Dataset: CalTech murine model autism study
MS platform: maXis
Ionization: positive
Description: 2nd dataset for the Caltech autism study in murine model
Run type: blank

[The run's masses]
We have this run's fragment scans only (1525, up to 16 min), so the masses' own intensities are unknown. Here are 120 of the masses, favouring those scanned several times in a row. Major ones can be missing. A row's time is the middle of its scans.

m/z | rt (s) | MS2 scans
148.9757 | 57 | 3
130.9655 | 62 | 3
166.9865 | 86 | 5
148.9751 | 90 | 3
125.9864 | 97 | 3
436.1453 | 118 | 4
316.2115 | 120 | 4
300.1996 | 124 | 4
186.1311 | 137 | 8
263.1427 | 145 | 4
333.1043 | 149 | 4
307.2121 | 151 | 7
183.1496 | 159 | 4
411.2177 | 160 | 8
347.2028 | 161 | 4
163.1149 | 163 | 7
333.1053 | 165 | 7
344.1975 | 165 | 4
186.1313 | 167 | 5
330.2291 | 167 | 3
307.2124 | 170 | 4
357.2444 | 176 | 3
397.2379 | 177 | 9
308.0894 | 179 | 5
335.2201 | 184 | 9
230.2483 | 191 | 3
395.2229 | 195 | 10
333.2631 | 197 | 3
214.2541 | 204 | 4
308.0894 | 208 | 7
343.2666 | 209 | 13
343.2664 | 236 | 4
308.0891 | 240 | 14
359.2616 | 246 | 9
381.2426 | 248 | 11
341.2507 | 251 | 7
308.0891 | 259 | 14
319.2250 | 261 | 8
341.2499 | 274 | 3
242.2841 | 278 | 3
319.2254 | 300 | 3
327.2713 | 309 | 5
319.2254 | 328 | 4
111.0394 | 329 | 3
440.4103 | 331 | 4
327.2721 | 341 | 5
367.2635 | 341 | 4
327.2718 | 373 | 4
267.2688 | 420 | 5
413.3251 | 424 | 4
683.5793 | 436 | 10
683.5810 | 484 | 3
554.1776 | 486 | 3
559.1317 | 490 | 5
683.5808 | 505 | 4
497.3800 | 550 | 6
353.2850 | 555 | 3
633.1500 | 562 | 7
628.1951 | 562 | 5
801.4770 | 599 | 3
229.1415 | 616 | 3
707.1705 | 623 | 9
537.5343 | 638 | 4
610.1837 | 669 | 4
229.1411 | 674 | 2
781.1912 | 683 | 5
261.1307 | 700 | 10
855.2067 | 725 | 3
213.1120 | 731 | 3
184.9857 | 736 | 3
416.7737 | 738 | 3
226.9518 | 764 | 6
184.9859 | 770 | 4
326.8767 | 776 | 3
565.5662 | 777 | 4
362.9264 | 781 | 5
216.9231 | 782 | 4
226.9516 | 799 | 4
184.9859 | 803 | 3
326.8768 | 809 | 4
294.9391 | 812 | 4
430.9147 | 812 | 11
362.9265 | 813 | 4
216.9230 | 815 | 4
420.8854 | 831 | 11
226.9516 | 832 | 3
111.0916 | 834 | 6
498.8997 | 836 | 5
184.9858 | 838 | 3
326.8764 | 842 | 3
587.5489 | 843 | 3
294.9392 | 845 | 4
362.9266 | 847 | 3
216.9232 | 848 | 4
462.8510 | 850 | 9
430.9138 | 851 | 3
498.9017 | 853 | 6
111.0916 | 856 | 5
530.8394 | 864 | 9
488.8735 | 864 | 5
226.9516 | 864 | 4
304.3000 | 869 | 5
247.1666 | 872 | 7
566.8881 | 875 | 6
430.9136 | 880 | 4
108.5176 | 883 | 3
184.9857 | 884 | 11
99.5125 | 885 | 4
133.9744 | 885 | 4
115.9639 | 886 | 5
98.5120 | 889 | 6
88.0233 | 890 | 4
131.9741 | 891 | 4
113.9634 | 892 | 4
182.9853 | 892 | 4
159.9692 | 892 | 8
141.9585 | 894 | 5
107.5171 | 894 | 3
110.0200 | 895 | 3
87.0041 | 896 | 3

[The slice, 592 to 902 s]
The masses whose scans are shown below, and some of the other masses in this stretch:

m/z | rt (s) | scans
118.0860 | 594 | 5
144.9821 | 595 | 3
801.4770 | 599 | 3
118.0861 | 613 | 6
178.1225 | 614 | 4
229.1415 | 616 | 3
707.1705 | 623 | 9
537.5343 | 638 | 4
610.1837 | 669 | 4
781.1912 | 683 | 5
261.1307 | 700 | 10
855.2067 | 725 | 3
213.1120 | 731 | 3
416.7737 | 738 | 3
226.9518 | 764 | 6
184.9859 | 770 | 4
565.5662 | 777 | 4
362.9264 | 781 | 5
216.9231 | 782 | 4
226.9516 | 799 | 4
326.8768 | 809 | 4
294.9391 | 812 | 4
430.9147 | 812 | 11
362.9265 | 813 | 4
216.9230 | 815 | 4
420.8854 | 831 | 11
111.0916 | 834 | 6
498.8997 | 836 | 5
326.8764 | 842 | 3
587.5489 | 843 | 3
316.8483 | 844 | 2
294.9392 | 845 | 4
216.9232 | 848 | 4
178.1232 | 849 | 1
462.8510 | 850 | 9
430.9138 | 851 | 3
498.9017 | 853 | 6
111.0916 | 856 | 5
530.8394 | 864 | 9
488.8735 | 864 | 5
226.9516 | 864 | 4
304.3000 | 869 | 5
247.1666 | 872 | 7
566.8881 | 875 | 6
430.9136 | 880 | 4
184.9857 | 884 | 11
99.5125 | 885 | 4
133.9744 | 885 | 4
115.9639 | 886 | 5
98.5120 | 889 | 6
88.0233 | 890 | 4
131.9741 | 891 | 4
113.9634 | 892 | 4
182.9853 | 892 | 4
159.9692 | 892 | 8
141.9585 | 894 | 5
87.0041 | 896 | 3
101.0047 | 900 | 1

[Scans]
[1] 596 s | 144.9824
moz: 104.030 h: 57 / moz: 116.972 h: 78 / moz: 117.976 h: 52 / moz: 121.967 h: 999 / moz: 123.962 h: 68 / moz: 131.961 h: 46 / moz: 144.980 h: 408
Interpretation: Likely inorganic or metal-containing ion.

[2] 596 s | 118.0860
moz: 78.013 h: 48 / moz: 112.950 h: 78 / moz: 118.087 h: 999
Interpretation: Best ion formula, uncertain: C5H12NO2+. This scan alone may not settle the call.

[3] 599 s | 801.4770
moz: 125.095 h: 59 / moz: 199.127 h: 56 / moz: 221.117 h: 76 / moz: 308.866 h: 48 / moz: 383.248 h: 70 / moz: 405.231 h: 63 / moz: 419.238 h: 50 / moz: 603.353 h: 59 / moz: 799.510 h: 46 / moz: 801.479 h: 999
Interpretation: [M+Na]+ of C43H70O12; a weak lead is Trinactin, CCC1CC2CCC(O2)C(C)C(=O)OC(CC)CC2CCC(O2)C(C)C(=O)OC(CC)CC2CCC(O2)C(C)C(=O)OC(C)CC2CCC(O2)C(C)C(=O)O1 or something close to it.

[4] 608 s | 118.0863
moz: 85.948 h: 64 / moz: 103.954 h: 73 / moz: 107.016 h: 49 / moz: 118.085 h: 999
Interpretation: Best ion formula, uncertain: C5H12NO2+.

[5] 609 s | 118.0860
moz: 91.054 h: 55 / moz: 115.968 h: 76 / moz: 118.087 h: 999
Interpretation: Best ion formula, uncertain: C5H12NO2+. This scan alone may not settle the call.

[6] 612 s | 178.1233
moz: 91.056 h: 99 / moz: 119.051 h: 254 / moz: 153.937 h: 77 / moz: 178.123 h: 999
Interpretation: Composition C11H16NO+; not identified further. This scan alone may not settle the call.

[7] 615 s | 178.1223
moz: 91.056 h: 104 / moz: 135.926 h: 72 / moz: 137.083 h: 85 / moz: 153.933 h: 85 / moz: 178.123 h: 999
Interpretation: Best ion formula, uncertain: C11H16NO+.

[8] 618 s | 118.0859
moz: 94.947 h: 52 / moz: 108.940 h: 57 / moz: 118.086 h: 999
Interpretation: Best ion formula, uncertain: C5H12NO2+. This scan alone may not settle the call.

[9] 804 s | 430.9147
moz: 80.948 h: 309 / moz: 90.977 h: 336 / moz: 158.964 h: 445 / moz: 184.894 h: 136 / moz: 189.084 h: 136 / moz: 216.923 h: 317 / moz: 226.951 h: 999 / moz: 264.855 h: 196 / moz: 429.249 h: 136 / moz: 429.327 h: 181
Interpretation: Likely salt cluster ion. This scan alone may not settle the call.

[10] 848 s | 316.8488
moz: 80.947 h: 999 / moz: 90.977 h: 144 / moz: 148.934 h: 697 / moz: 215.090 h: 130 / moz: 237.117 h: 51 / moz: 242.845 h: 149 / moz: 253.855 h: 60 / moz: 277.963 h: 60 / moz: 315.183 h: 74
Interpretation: Likely inorganic or metal-containing ion.

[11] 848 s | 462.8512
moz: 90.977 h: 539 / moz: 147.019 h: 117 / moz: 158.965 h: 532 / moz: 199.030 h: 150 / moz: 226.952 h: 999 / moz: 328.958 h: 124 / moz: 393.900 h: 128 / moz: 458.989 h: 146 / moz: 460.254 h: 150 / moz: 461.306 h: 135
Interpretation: Likely inorganic or metal-containing ion. This scan alone may not settle the call.

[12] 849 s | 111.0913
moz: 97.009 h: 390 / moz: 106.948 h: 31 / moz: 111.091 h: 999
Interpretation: Best ion formula, uncertain: C6H11N2+. This scan alone may not settle the call.

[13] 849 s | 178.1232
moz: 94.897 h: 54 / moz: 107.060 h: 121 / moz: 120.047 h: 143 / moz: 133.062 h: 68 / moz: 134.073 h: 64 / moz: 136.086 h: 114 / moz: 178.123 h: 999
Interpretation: Best ion formula, uncertain: C11H16NO+. This scan alone may not settle the call.

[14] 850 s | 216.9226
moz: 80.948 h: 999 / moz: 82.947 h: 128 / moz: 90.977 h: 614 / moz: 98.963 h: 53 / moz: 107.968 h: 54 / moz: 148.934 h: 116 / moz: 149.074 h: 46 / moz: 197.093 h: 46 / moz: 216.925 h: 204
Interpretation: Reads as salt cluster ion (C2H2O4ClNa4+).

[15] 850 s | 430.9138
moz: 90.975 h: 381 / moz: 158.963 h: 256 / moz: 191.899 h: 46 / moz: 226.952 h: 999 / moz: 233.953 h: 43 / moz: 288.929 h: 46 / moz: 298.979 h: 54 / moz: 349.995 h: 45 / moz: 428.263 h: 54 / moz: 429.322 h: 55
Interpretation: Likely salt cluster ion.

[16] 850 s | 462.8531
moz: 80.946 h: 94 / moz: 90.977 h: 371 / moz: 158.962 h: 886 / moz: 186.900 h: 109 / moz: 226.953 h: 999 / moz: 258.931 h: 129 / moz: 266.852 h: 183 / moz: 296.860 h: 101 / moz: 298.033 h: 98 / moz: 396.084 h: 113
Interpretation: Likely inorganic or metal-containing ion. This scan alone may not settle the call.

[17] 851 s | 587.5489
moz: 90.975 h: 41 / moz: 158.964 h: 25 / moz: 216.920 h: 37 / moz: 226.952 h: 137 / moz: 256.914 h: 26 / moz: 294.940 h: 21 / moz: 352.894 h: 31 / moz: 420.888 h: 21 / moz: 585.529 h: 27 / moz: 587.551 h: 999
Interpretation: Composition C36H72N2NaO2+; not identified further. This ion alone may not settle the call.

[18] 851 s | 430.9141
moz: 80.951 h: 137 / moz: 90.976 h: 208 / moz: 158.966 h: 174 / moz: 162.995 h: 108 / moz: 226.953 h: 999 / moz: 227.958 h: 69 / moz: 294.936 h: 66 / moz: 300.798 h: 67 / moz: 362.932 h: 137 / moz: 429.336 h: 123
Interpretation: Likely salt cluster ion. This scan alone may not settle the call.

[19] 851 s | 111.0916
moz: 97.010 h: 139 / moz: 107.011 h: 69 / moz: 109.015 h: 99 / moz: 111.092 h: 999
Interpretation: Best ion formula, uncertain: C6H11N2+.

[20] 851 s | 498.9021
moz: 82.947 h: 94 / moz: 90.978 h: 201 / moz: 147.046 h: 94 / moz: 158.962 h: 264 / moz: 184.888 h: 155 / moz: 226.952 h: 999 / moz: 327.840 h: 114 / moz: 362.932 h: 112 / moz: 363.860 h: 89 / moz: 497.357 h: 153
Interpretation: Likely salt cluster ion. This scan alone may not settle the call.

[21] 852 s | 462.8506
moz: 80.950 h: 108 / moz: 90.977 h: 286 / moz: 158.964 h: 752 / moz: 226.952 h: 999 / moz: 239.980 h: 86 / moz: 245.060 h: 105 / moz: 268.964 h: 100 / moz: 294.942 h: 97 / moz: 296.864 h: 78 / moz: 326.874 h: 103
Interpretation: Likely inorganic or metal-containing ion.

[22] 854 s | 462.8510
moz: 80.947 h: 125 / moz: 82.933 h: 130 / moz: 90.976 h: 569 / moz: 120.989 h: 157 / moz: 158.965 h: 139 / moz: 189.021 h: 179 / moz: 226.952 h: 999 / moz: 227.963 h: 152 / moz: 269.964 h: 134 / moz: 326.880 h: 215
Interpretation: Likely inorganic or metal-containing ion. This scan alone may not settle the call.

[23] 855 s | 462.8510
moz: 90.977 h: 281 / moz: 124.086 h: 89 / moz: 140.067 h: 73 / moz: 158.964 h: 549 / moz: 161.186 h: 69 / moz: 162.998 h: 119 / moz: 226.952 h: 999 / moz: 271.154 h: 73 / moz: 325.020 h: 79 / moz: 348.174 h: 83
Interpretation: Likely inorganic or metal-containing ion.

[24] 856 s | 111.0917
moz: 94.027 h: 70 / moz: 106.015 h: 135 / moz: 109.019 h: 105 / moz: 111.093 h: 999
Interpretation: Best ion formula, uncertain: C6H11N2+.

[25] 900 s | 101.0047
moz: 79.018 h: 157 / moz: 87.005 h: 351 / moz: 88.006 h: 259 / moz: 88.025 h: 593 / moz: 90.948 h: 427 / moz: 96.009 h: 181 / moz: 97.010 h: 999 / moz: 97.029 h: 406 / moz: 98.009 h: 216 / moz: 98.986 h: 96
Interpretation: No confident match or formula.

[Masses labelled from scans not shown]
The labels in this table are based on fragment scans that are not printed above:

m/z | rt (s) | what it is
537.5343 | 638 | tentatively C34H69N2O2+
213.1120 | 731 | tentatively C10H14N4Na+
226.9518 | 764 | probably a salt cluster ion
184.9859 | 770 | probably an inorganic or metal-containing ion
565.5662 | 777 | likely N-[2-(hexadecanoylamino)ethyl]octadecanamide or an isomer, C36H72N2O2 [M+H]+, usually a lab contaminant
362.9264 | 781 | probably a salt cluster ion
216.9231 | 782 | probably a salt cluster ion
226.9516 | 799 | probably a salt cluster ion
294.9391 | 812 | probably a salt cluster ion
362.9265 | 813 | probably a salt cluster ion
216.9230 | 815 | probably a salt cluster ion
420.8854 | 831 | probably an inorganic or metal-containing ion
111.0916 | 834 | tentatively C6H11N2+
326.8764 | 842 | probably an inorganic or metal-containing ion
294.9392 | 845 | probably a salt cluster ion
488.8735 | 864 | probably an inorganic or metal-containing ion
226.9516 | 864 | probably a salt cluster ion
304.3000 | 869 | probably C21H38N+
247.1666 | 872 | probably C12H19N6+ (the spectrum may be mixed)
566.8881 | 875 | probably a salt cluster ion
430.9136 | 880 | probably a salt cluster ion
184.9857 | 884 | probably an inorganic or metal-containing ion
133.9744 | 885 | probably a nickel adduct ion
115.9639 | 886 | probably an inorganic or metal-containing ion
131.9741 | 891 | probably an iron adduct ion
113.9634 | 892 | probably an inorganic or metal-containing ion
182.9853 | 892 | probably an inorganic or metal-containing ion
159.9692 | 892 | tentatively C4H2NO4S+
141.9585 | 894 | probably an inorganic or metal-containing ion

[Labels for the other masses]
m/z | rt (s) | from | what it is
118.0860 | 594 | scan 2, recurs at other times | tentatively C5H12NO2+ (perhaps background, or a peak's tail)
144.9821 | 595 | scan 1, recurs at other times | probably an inorganic or metal-containing ion (perhaps background, or a peak's tail)
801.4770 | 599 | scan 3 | tentatively Trinactin or an isomer, C43H70O12 [M+Na]+
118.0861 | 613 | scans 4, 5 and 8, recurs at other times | tentatively C5H12NO2+ (perhaps background, or a peak's tail)
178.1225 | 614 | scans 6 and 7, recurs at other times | probably C11H16NO+ (perhaps background, or a peak's tail)
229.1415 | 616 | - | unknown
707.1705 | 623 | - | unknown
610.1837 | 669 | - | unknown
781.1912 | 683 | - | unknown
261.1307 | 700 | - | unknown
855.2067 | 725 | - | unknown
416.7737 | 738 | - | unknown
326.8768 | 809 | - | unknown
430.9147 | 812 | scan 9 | probably a salt cluster ion
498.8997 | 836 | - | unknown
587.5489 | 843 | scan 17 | probably C36H72N2NaO2+
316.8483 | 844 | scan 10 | probably an inorganic or metal-containing ion
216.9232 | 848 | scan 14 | probably a salt cluster ion
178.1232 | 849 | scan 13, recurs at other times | tentatively C11H16NO+ (perhaps background, or a peak's tail)
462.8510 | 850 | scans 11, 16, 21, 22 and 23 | probably an inorganic or metal-containing ion
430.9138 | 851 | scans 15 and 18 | probably a salt cluster ion
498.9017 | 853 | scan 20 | probably a salt cluster ion
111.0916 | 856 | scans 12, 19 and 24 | tentatively C6H11N2+
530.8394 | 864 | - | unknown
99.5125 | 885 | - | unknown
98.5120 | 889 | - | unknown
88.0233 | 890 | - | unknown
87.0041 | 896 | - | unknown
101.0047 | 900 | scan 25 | unknown